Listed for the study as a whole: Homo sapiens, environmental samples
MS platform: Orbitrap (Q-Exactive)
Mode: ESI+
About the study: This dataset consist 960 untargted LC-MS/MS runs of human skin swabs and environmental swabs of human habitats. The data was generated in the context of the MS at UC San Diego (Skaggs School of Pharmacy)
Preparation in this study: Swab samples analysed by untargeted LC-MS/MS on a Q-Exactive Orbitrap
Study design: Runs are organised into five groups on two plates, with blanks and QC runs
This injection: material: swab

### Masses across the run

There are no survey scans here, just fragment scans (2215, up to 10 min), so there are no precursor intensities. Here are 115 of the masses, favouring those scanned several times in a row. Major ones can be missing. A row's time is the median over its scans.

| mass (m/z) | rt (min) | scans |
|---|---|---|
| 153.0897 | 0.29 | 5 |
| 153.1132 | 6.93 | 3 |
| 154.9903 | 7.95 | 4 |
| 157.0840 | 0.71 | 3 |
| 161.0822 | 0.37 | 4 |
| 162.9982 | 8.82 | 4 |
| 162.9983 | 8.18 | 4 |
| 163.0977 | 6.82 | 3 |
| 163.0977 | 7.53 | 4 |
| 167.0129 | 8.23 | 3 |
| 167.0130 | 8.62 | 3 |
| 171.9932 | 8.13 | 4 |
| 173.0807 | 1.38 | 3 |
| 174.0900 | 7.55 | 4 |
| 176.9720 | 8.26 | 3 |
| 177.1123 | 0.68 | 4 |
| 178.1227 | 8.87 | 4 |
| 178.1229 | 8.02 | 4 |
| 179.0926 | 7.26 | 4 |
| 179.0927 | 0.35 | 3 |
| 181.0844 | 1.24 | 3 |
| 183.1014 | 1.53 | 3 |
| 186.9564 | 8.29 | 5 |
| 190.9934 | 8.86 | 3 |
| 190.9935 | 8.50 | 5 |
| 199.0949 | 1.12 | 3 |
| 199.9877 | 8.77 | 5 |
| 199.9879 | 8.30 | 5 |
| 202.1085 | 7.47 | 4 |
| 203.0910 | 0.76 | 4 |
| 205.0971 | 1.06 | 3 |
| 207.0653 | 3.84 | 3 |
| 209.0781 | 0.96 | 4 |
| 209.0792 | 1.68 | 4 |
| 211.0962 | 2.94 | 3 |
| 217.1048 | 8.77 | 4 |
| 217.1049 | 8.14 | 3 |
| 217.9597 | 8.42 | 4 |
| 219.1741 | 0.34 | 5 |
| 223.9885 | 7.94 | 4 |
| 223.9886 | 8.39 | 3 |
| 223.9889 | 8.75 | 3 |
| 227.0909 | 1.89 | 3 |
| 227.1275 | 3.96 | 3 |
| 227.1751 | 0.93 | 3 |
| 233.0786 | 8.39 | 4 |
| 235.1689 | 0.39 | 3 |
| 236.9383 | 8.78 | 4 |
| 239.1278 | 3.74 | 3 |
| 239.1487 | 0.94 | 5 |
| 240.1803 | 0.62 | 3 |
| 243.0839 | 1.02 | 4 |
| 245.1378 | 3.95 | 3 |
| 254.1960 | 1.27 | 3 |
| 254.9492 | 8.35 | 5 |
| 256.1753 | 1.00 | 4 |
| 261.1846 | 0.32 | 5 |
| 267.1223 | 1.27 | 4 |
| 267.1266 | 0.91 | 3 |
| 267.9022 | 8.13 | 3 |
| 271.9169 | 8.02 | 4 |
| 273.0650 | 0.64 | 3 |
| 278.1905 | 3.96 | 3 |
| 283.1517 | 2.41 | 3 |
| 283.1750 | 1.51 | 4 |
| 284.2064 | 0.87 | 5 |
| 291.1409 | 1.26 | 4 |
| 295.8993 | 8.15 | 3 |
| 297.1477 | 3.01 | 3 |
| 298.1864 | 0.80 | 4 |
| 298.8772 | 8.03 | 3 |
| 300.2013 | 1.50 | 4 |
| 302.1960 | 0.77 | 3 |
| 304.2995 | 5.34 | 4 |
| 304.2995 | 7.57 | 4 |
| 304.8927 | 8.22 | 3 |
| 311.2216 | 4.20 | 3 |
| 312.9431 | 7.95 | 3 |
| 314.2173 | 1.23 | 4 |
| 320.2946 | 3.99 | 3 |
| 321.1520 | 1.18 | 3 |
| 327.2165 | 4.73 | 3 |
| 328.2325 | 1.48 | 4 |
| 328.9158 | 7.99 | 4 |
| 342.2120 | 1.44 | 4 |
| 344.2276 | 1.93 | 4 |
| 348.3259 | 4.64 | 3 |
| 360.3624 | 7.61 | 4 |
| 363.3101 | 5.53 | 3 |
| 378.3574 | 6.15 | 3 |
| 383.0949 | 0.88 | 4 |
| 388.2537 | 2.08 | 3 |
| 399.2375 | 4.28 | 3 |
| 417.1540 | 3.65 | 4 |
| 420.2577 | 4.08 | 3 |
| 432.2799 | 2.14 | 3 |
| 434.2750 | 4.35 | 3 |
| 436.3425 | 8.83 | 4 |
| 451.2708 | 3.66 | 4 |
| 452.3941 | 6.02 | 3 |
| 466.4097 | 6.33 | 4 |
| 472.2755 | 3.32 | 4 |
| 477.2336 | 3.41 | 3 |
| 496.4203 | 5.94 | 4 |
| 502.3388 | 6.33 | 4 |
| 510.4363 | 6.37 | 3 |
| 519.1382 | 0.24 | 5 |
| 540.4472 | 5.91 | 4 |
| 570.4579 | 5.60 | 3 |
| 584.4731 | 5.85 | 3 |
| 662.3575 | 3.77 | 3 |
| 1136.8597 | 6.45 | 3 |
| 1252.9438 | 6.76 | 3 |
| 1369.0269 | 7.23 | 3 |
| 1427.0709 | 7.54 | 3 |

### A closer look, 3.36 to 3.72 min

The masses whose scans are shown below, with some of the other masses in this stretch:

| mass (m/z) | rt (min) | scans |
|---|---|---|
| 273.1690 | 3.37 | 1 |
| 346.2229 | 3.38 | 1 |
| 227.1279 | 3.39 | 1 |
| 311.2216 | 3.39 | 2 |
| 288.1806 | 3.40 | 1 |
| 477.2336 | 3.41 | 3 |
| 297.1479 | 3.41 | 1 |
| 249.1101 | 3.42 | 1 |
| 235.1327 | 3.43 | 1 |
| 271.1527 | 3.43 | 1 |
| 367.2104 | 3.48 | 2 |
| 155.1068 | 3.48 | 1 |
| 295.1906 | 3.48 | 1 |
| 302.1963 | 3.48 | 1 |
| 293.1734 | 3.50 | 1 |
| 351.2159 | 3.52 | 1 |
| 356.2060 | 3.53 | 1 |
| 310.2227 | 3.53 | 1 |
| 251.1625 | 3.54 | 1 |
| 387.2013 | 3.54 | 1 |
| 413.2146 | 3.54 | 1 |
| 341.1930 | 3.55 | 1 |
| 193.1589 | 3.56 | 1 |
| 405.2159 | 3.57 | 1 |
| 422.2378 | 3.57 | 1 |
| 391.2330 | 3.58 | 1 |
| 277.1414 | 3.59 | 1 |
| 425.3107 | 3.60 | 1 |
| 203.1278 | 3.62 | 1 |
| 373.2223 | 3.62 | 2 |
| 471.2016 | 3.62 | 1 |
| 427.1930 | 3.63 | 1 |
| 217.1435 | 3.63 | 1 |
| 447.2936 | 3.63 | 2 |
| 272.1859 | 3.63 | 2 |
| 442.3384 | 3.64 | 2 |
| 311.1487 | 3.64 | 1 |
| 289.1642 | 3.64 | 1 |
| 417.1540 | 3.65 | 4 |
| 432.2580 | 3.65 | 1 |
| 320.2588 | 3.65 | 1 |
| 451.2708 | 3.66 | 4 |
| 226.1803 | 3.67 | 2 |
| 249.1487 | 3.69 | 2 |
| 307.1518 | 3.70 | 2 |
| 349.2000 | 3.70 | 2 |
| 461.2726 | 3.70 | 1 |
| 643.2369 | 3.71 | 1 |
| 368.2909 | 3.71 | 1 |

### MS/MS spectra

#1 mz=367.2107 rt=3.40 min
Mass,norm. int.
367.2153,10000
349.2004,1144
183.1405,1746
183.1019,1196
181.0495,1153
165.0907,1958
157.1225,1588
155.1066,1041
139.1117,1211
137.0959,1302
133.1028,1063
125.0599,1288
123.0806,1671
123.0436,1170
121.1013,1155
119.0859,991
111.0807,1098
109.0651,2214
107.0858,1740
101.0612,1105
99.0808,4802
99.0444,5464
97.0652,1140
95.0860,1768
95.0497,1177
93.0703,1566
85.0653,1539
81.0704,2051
Losses from the precursor: H2O to 349.2004. Candidate ion formulas, none certain: C20H31O6+, score 0.87. If C20H31O6+: peaks explained: 349.2004 C20H29O5+, 183.1019 C10H15O3+, 181.0495 C9H9O4+, 165.0907 C10H13O2+, 157.1225 C9H17O2+, 155.1066 C9H15O2+, 139.1117 C9H15O+, 137.0959 C9H13O+, 125.0599 C7H9O2+, 123.0806 C8H11O+, 123.0436 C7H7O2+, 121.1013 C9H13+, 119.0859 C9H11+, 111.0807 C7H11O+, 109.0651 C7H9O+, 107.0858 C8H11+, 99.0808 C6H11O+, 99.0444 C5H7O2+, 97.0652 C6H9O+, 95.0860 C7H11+, 95.0497 C6H7O+, 93.0703 C7H9+, 85.0653 C5H9O+, 81.0704 C6H9+. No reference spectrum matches.

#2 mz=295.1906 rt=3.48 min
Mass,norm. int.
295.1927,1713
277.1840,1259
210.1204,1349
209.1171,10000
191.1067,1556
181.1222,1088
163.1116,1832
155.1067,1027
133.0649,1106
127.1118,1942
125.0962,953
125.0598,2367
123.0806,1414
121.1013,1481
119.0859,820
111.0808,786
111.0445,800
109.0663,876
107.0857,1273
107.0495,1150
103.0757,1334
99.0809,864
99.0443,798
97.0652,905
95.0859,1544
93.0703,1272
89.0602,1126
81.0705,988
Ion C17H27O4+, likely [M+H]+ of C17H26O4; structure open. (p = 0.89).
Peaks:
295.1927 C17H27O4+ (precursor)
209.1171 C12H17O3+
191.1067 C12H15O2+
181.1222 C11H17O2+
163.1116 C11H15O+
155.1067 C9H15O2+
133.0649 C9H9O+
127.1118 C8H15O+
125.0962 C8H13O+
125.0598 C7H9O2+
123.0806 C8H11O+
121.1013 C9H13+
119.0859 C9H11+
111.0808 C7H11O+
111.0445 C6H7O2+
107.0857 C8H11+
107.0495 C7H7O+
103.0757 C5H11O2+
99.0809 C6H11O+
99.0443 C5H7O2+
97.0652 C6H9O+
95.0859 C7H11+
93.0703 C7H9+
81.0705 C6H9+

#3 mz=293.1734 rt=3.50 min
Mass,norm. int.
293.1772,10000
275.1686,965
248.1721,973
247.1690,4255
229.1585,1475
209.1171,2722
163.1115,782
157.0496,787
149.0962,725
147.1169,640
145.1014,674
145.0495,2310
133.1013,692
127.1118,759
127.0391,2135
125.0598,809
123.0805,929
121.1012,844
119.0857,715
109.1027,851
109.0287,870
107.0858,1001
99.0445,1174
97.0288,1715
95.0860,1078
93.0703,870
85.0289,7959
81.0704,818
Losses from the precursor: CH2O2 to 247.1690, CH2O2 + H2O to 229.1585. Candidate ion formulas, none certain: C17H25O4+, score 0.61. Top candidate: [M+H]+ of C17H24O4. If C17H25O4+: fragment formulas: 247.1690 C16H23O2+, 229.1585 C16H21O+, 209.1171 C12H17O3+, 163.1115 C11H15O+, 157.0496 C7H9O4+, 149.0962 C10H13O+, 147.1169 C11H15+, 145.1014 C11H13+, 145.0495 C6H9O4+, 127.1118 C8H15O+, 127.0391 C6H7O3+, 125.0598 C7H9O2+, 123.0805 C8H11O+, 121.1012 C9H13+, 119.0857 C9H11+, 109.0287 C6H5O2+, 107.0858 C8H11+, 99.0445 C5H7O2+, 97.0288 C5H5O2+, 95.0860 C7H11+, 93.0703 C7H9+, 85.0289 C4H5O2+, 81.0704 C6H9+. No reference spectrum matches.

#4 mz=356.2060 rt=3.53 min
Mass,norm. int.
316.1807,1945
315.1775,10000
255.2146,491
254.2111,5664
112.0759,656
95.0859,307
Best ion formula, uncertain: C18H30NO6+. The call may need more than this one scan.

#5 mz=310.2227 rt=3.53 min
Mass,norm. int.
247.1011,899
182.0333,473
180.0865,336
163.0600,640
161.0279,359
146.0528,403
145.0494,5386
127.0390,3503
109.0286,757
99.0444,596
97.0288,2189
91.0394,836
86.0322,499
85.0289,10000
Tentatively Octyl beta-D-glucopyranoside, CCCCCCCCOC1OC(CO)C(O)C(O)C1O or a related isomer (C14H28O6, [M+NH4]+). (p = 0.62).
Peaks:
163.0600 C6H11O5+
145.0494 C6H9O4+
127.0390 C6H7O3+
109.0286 C6H5O2+
99.0444 C5H7O2+
97.0288 C5H5O2+
91.0394 C3H7O3+
85.0289 C4H5O2+

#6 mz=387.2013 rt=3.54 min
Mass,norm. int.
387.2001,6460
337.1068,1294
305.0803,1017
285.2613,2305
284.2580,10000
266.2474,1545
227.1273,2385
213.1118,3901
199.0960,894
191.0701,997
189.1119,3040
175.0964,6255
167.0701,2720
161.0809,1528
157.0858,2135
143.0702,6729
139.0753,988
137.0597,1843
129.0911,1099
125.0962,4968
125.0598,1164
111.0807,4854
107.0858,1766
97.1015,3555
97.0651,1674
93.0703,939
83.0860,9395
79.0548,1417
Best ion formula, uncertain: C19H31O8+. This scan alone may not settle the call. (p = 0.83).
Peaks:
387.2001 C19H31O8+ (precursor)
227.1273 C12H19O4+
213.1118 C11H17O4+
199.0960 C10H15O4+
191.0701 C11H11O3+
189.1119 C9H17O4+
175.0964 C8H15O4+
167.0701 C9H11O3+
161.0809 C7H13O4+
157.0858 C8H13O3+
143.0702 C7H11O3+
139.0753 C8H11O2+
137.0597 C8H9O2+
129.0911 C7H13O2+
125.0962 C8H13O+
125.0598 C7H9O2+
111.0807 C7H11O+
107.0858 C8H11+
97.1015 C7H13+
97.0651 C6H9O+
93.0703 C7H9+
83.0860 C6H11+
79.0548 C6H7+

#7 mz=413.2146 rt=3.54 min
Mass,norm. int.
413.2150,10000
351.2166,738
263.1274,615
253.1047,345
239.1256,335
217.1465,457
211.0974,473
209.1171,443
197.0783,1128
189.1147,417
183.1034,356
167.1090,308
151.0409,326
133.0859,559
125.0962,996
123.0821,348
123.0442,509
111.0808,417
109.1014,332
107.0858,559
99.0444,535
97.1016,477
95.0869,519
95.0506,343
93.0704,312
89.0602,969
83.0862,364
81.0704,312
Small ions: 125.0962 C8H13O+, 123.0442 C7H7O2+, 111.0808 C7H11O+, 109.1014 C8H13+, 107.0858 C8H11+, 99.0444 C5H7O2+, 97.1016 C7H13+, 93.0704 C7H9+, 89.0602 C4H9O2+, 83.0862 C6H11+, 81.0704 C6H9+. Often a marker: 89.0602 (polyethylene glycol unit); isomers are possible. Formula: undetermined. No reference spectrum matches.

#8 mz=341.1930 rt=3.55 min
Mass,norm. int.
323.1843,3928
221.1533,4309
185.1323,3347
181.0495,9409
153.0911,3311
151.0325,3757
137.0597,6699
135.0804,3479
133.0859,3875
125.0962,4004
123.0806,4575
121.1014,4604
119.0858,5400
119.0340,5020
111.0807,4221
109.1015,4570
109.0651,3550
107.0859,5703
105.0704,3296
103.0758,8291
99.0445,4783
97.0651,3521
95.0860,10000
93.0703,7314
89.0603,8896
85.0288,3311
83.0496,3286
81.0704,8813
Small ions: 125.0962 C8H13O+, 123.0806 C8H11O+, 121.1014 C9H13+, 119.0858 C9H11+, 111.0807 C7H11O+, 109.1015 C8H13+, 109.0651 C7H9O+, 107.0859 C8H11+, 105.0704 C8H9+, 103.0758 C5H11O2+, 99.0445 C5H7O2+, 97.0651 C6H9O+, 95.0860 C7H11+, 93.0703 C7H9+, 89.0603 C4H9O2+, 85.0288 C4H5O2+, 83.0496 C5H7O+, 81.0704 C6H9+. Often a marker: 89.0603 (polyethylene glycol unit); isomers are possible. Candidate ion formulas, none certain: C16H30NaO6+, score 0.23. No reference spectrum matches.

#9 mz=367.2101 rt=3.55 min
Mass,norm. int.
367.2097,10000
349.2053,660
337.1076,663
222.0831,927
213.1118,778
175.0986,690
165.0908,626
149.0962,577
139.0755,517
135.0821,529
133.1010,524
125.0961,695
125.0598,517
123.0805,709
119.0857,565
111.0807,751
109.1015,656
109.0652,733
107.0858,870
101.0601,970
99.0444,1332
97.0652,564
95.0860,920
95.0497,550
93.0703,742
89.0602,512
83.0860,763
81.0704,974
Best ion formula, uncertain: C20H31O6+. (p = 0.67).
Peaks:
367.2097 C20H31O6+ (precursor)
213.1118 C11H17O4+
165.0908 C10H13O2+
149.0962 C10H13O+
139.0755 C8H11O2+
125.0961 C8H13O+
125.0598 C7H9O2+
123.0805 C8H11O+
119.0857 C9H11+
111.0807 C7H11O+
109.1015 C8H13+
109.0652 C7H9O+
107.0858 C8H11+
101.0601 C5H9O2+
99.0444 C5H7O2+
97.0652 C6H9O+
95.0860 C7H11+
95.0497 C6H7O+
93.0703 C7H9+
89.0602 C4H9O2+
83.0860 C6H11+
81.0704 C6H9+

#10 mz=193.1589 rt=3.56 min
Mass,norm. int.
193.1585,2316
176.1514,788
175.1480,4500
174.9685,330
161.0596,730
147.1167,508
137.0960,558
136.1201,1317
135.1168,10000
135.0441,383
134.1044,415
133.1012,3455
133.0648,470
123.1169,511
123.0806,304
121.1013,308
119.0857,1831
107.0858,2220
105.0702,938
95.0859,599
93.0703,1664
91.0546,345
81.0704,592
Ion C13H21O+, likely [M+H]+ of C13H20O; structure open. (p = 0.80).
Peaks:
193.1585 C13H21O+ (precursor)
175.1480 C13H19+
147.1167 C11H15+
137.0960 C9H13O+
135.1168 C10H15+
123.1169 C9H15+
119.0857 C9H11+
107.0858 C8H11+
105.0702 C8H9+
95.0859 C7H11+
93.0703 C7H9+
81.0704 C6H9+
Chance of each structure for C13H20O [M+H]+:
Ionone, CC(=O)C=CC1C(C)=CCCC1(C)C 0.10
1-(3-methyl-6-prop-1-en-2-ylcyclohex-2-en-1-yl)propan-2-one, C=C(C)C1CCC(C)=CC1CC(C)=O 0.05
pseudoionone, CC(=O)C=CC=C(C)CCC=C(C)C 0.04
other 0.81

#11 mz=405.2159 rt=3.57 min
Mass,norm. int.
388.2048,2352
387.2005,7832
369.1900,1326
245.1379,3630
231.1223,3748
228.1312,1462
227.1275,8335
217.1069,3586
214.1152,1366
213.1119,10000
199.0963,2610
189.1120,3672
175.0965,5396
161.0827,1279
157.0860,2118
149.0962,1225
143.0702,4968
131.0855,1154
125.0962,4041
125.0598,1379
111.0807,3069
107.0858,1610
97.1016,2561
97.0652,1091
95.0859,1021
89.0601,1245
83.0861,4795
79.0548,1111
Small ions: 157.0860 C8H13O3+, 149.0962 C10H13O+, 143.0702 C7H11O3+, 131.0855 C10H11+, 125.0962 C8H13O+, 125.0598 C7H9O2+, 111.0807 C7H11O+, 107.0858 C8H11+, 97.1016 C7H13+, 97.0652 C6H9O+, 95.0859 C7H11+, 89.0601 C4H9O2+, 83.0861 C6H11+, 79.0548 C6H7+. Formula: undetermined. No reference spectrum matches.

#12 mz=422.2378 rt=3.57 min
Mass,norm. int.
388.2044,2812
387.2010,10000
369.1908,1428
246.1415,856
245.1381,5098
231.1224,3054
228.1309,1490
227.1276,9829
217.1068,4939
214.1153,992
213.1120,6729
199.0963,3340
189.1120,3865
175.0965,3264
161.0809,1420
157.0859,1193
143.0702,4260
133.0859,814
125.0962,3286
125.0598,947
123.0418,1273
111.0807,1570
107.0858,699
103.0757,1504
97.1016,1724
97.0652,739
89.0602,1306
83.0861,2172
Best ion formula, uncertain: C19H36NO9+.
Peaks:
387.2010 C19H31O8+
369.1908 C19H29O7+
245.1381 C12H21O5+
231.1224 C11H19O5+
227.1276 C12H19O4+
217.1068 C10H17O5+
213.1120 C11H17O4+
199.0963 C10H15O4+
189.1120 C9H17O4+
175.0965 C8H15O4+
161.0809 C7H13O4+
157.0859 C8H13O3+
143.0702 C7H11O3+
125.0962 C8H13O+
125.0598 C7H9O2+
111.0807 C7H11O+
107.0858 C8H11+
103.0757 C5H11O2+
97.1016 C7H13+
97.0652 C6H9O+
89.0602 C4H9O2+
83.0861 C6H11+

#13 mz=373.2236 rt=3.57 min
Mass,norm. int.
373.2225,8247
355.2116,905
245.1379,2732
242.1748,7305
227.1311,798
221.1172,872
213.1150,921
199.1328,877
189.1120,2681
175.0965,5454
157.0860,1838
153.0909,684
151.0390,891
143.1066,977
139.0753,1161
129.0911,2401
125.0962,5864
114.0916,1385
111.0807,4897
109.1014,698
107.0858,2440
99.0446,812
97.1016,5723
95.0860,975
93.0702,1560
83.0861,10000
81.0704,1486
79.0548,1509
Best ion formula, uncertain: C19H33O7+. This scan alone may not settle the call. (p = 0.71).
Peaks:
373.2225 C19H33O7+ (precursor)
355.2116 C19H31O6+
245.1379 C12H21O5+
199.1328 C11H19O3+
189.1120 C9H17O4+
175.0965 C8H15O4+
157.0860 C8H13O3+
153.0909 C9H13O2+
151.0390 C8H7O3+
143.1066 C8H15O2+
139.0753 C8H11O2+
129.0911 C7H13O2+
125.0962 C8H13O+
111.0807 C7H11O+
109.1014 C8H13+
107.0858 C8H11+
99.0446 C5H7O2+
97.1016 C7H13+
95.0860 C7H11+
93.0702 C7H9+
83.0861 C6H11+
81.0704 C6H9+
79.0548 C6H7+

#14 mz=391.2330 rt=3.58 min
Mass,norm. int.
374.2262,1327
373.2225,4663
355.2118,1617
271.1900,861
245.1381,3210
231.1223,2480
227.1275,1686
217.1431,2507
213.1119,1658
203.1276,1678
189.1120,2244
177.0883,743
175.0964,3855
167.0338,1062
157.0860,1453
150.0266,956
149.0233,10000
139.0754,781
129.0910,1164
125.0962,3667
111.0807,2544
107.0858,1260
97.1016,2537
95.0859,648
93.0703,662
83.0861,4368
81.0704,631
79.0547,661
Best ion formula, uncertain: C19H35O8+.
Peaks:
373.2225 C19H33O7+
355.2118 C19H31O6+
271.1900 C15H27O4+
245.1381 C12H21O5+
231.1223 C11H19O5+
227.1275 C12H19O4+
217.1431 C11H21O4+
213.1119 C11H17O4+
203.1276 C10H19O4+
189.1120 C9H17O4+
175.0964 C8H15O4+
167.0338 C8H7O4+
157.0860 C8H13O3+
149.0233 C8H5O3+
139.0754 C8H11O2+
129.0910 C7H13O2+
125.0962 C8H13O+
111.0807 C7H11O+
107.0858 C8H11+
97.1016 C7H13+
95.0859 C7H11+
93.0703 C7H9+
83.0861 C6H11+
81.0704 C6H9+
79.0547 C6H7+

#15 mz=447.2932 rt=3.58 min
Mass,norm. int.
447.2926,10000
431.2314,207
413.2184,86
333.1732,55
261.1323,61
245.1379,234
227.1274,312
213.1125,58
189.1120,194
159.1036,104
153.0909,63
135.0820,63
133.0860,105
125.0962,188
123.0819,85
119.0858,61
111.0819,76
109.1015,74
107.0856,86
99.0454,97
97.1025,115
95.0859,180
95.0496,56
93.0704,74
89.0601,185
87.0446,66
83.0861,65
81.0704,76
Small ions: 125.0962 C8H13O+, 119.0858 C9H11+, 109.1015 C8H13+, 107.0856 C8H11+, 95.0859 C7H11+, 95.0496 C6H7O+, 93.0704 C7H9+, 89.0601 C4H9O2+, 87.0446 C4H7O2+, 83.0861 C6H11+, 81.0704 C6H9+. Often a marker: 89.0601 (polyethylene glycol unit); isomers are possible. Formula: undetermined. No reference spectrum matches.

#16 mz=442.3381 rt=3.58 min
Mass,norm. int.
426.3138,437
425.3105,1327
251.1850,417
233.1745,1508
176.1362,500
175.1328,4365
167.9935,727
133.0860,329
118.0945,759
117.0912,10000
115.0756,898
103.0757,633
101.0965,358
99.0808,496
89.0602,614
Likely PPG (7), CC(O)COC(C)COC(C)COC(C)COC(C)COC(C)COC(C)CO (C21H44O8, [M+NH4]+). (p = 0.73).
Peaks:
425.3105 C21H45O8+
251.1850 C12H27O5+
233.1745 C12H25O4+
175.1328 C9H19O3+
117.0912 C6H13O2+
115.0756 C6H11O2+
103.0757 C5H11O2+
99.0808 C6H11O+
89.0602 C4H9O2+
Chance of each structure for C21H44O8 [M+NH4]+:
PPG (7), CC(O)COC(C)COC(C)COC(C)COC(C)COC(C)COC(C)CO 0.73
CC(O)COCC(C)OCC(C)OCC(C)OCC(C)OCC(C)OCC(C)O 0.04
other 0.23

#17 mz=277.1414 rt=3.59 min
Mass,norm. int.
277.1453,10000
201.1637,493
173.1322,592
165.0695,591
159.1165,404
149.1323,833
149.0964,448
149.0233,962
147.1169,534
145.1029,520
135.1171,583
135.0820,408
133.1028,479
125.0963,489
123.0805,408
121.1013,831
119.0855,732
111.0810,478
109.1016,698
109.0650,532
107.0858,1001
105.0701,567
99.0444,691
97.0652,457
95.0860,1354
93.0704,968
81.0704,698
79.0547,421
Small ions: 173.1322 C13H17+, 159.1165 C12H15+, 149.1323 C11H17+, 149.0964 C10H13O+, 147.1169 C11H15+, 135.1171 C10H15+, 125.0963 C8H13O+, 123.0805 C8H11O+, 121.1013 C9H13+, 119.0855 C9H11+, 111.0810 C7H11O+, 109.1016 C8H13+, 109.0650 C7H9O+, 107.0858 C8H11+, 105.0701 C8H9+, 99.0444 C5H7O2+, 97.0652 C6H9O+, 95.0860 C7H11+, 93.0704 C7H9+, 81.0704 C6H9+, 79.0547 C6H7+. Formula: undetermined. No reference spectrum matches.

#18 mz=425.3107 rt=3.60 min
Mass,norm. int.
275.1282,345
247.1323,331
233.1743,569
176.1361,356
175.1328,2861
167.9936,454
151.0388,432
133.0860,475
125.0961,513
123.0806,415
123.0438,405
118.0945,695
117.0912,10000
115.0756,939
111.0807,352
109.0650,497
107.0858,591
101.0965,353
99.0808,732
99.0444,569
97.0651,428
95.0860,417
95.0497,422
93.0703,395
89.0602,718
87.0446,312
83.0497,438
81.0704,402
Elutes with scan 16, and together they fit one molecule, C21H44O8, as [M+NH4]+ there and [M+H]+ here. [M+H]+ of C21H44O8; probably PPG (7), CC(O)COC(C)COC(C)COC(C)COC(C)COC(C)COC(C)CO or a near isomer. (p = 0.78). Likely class: Organooxygen compounds.
Peaks:
233.1743 C12H25O4+
175.1328 C9H19O3+
151.0388 C8H7O3+
125.0961 C8H13O+
123.0806 C8H11O+
123.0438 C7H7O2+
117.0912 C6H13O2+
115.0756 C6H11O2+
109.0650 C7H9O+
107.0858 C8H11+
99.0808 C6H11O+
99.0444 C5H7O2+
97.0651 C6H9O+
95.0860 C7H11+
95.0497 C6H7O+
89.0602 C4H9O2+
83.0497 C5H7O+
81.0704 C6H9+
Chance of each structure for C21H44O8 [M+H]+:
PPG (7), CC(O)COC(C)COC(C)COC(C)COC(C)COC(C)COC(C)CO 0.34
OCCCOCCCOCCCOCCCOCCCOCCCOCCCO 0.05
CC(O)COCC(C)OCC(C)OCC(C)OCC(C)OCC(C)OCC(C)O 0.04
other 0.57

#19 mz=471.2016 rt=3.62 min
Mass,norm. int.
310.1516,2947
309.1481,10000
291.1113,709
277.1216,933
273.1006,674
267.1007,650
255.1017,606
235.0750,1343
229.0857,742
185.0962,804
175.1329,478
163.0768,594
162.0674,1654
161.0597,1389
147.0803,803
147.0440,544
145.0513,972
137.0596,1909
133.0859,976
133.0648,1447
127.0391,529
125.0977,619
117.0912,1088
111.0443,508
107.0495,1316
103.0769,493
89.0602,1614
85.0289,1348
Best ion formula, uncertain: C26H31O8+. (p = 0.75).
Peaks:
309.1481 C20H21O3+
277.1216 C19H17O2+
267.1007 C17H15O3+
255.1017 C16H15O3+
235.0750 C16H11O2+
229.0857 C14H13O3+
185.0962 C13H13O+
175.1329 C9H19O3+
162.0674 C10H10O2+•
161.0597 C10H9O2+
147.0803 C10H11O+
147.0440 C9H7O2+
137.0596 C8H9O2+
133.0648 C9H9O+
127.0391 C6H7O3+
117.0912 C6H13O2+
111.0443 C6H7O2+
107.0495 C7H7O+
89.0602 C4H9O2+
85.0289 C4H5O2+

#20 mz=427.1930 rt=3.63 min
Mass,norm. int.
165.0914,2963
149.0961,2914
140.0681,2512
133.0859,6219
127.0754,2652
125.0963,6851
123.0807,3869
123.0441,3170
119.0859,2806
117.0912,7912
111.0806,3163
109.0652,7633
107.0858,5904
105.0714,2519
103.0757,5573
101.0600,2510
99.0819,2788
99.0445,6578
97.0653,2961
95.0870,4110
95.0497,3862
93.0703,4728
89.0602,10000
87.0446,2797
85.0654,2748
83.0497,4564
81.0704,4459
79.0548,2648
Small ions: 149.0961 C10H13O+, 127.0754 C7H11O2+, 125.0963 C8H13O+, 123.0807 C8H11O+, 123.0441 C7H7O2+, 119.0859 C9H11+, 117.0912 C6H13O2+, 111.0806 C7H11O+, 109.0652 C7H9O+, 107.0858 C8H11+, 103.0757 C5H11O2+, 101.0600 C5H9O2+, 99.0445 C5H7O2+, 97.0653 C6H9O+, 95.0497 C6H7O+, 93.0703 C7H9+, 89.0602 C4H9O2+, 87.0446 C4H7O2+, 85.0654 C5H9O+, 83.0497 C5H7O+, 81.0704 C6H9+, 79.0548 C6H7+. Often a marker: 89.0602 (polyethylene glycol unit); isomers are possible. Candidate ion formulas, none certain: C19H32NaO9+, score 0.08. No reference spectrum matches.

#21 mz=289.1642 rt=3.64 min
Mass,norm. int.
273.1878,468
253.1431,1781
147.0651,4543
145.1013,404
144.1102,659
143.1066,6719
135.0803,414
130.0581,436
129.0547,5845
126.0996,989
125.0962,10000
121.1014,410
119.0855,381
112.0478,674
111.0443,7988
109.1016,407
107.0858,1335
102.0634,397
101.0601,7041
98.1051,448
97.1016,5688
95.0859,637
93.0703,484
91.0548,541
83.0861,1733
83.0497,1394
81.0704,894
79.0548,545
Ion formula C14H25O6+; adduct and structure open. (p = 0.99).
Peaks:
253.1431 C14H21O4+
147.0651 C6H11O4+
145.1013 C11H13+
143.1066 C8H15O2+
135.0803 C9H11O+
129.0547 C6H9O3+
125.0962 C8H13O+
121.1014 C9H13+
111.0443 C6H7O2+
109.1016 C8H13+
107.0858 C8H11+
101.0601 C5H9O2+
97.1016 C7H13+
95.0859 C7H11+
93.0703 C7H9+
91.0548 C7H7+
83.0861 C6H11+
83.0497 C5H7O+
81.0704 C6H9+
79.0548 C6H7+

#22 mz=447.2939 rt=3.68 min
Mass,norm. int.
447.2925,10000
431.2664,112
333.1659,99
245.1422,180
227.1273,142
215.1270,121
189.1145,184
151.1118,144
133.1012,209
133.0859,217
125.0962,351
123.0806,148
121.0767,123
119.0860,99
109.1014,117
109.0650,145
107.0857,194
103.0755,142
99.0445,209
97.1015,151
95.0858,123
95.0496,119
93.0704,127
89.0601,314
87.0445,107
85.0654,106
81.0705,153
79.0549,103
Comes out with scan 16, and together they fit one molecule, C21H44O8, as [M+NH4]+ there and [M+Na]+ here. The ion is then C21H44NaO8+.
Peaks:
447.2925 C21H44NaO8+ (precursor)
227.1273 C12H19O4+
215.1270 C11H19O4+
151.1118 C10H15O+
125.0962 C8H13O+
123.0806 C8H11O+
119.0860 C9H11+
109.1014 C8H13+
109.0650 C7H9O+
107.0857 C8H11+
103.0755 C5H11O2+
99.0445 C5H7O2+
97.1015 C7H13+
95.0858 C7H11+
95.0496 C6H7O+
93.0704 C7H9+
89.0601 C4H9O2+
87.0445 C4H7O2+
85.0654 C5H9O+
81.0705 C6H9+
79.0549 C6H7+

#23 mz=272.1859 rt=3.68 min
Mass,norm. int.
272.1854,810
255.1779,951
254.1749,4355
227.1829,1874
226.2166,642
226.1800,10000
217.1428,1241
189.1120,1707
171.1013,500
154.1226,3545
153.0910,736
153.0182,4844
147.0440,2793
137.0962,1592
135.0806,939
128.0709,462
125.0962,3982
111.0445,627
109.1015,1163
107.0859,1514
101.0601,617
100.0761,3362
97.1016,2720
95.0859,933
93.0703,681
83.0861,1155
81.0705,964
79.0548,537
Ion C14H26NO4+, likely [M+H]+ of C14H25NO4; structure open. (p = 0.80).
Peaks:
272.1854 C14H26NO4+ (precursor)
254.1749 C14H24NO3+
226.1800 C13H24NO2+
217.1428 C11H21O4+
189.1120 C9H17O4+
171.1013 C9H15O3+
154.1226 C9H16NO+
153.0910 C9H13O2+
147.0440 C9H7O2+
137.0962 C9H13O+
135.0806 C9H11O+
128.0709 C6H10NO2+
125.0962 C8H13O+
111.0445 C6H7O2+
109.1015 C8H13+
107.0859 C8H11+
101.0601 C5H9O2+
100.0761 C5H10NO+
97.1016 C7H13+
95.0859 C7H11+
93.0703 C7H9+
83.0861 C6H11+
81.0705 C6H9+
79.0548 C6H7+

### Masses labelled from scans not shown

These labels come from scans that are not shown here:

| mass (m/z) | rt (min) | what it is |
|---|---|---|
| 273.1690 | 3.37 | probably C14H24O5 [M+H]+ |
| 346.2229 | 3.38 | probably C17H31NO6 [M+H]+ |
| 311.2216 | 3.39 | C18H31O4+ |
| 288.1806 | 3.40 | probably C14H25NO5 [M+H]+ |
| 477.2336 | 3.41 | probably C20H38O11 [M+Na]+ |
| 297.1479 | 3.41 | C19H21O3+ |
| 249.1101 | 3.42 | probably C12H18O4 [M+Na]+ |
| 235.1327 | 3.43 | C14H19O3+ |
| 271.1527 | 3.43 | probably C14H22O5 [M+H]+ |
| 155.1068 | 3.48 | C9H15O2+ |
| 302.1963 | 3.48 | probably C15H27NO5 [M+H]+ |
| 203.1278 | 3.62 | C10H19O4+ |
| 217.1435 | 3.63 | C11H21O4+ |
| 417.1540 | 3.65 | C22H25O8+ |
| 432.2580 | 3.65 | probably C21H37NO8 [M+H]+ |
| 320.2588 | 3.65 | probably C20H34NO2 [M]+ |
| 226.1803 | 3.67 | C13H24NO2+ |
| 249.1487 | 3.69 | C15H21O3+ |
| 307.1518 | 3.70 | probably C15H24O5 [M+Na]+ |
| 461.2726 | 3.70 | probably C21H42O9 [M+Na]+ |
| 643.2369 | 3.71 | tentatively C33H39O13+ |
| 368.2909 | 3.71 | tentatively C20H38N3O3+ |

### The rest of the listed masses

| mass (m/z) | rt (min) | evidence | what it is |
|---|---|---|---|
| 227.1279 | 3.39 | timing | probably [M+H]+ of the molecule that gives 249.1101 (C12H18O4) |
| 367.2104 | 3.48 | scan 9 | tentatively C20H31O6+ |
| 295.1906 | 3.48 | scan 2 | probably C17H26O4 [M+H]+ |
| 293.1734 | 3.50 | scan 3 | unassigned |
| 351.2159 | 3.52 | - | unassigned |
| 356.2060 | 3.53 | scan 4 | tentatively C18H30NO6+ |
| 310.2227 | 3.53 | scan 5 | tentatively Octyl beta-D-glucopyranoside or an isomer, C14H28O6 [M+NH4]+, usually a lab contaminant |
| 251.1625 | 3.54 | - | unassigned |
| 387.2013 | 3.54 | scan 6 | tentatively C19H31O8+ |
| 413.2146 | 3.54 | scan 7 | unassigned |
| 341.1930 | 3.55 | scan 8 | unassigned |
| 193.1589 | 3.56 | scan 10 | probably C13H20O [M+H]+ |
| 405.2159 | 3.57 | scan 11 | unassigned |
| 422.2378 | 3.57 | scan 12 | tentatively C19H36NO9+ |
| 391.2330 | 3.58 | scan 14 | tentatively C19H35O8+ |
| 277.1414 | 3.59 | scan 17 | unassigned |
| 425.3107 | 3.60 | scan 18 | likely PPG (7) or an isomer, C21H44O8 [M+H]+, usually a lab contaminant |
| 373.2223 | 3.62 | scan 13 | tentatively C19H33O7+ |
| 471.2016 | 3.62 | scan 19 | tentatively C26H31O8+ |
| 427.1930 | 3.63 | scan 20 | unassigned |
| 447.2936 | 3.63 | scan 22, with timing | probably [M+Na]+ of the molecule that gives 425.3107 (likely PPG (7) or an isomer), usually a lab contaminant |
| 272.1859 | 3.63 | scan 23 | probably C14H25NO4 [M+H]+ |
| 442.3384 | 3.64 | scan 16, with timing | probably [M+NH4]+ of the molecule that gives 425.3107 (likely PPG (7) or an isomer), usually a lab contaminant |
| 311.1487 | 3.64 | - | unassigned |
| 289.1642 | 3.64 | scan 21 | C14H25O6+ |
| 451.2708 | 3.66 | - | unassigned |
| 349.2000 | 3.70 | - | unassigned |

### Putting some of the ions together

- At 3.42 min, 2 masses probably come from one molecule, C12H18O4: 249.1101 [M+Na]+ and 227.1279 [M+H]+.
- At 3.60 min, 3 masses probably come from one molecule, likely PPG (7) or an isomer (C21H44O8), usually a lab contaminant: 425.3107 [M+H]+, 447.2936 [M+Na]+ and 442.3384 [M+NH4]+.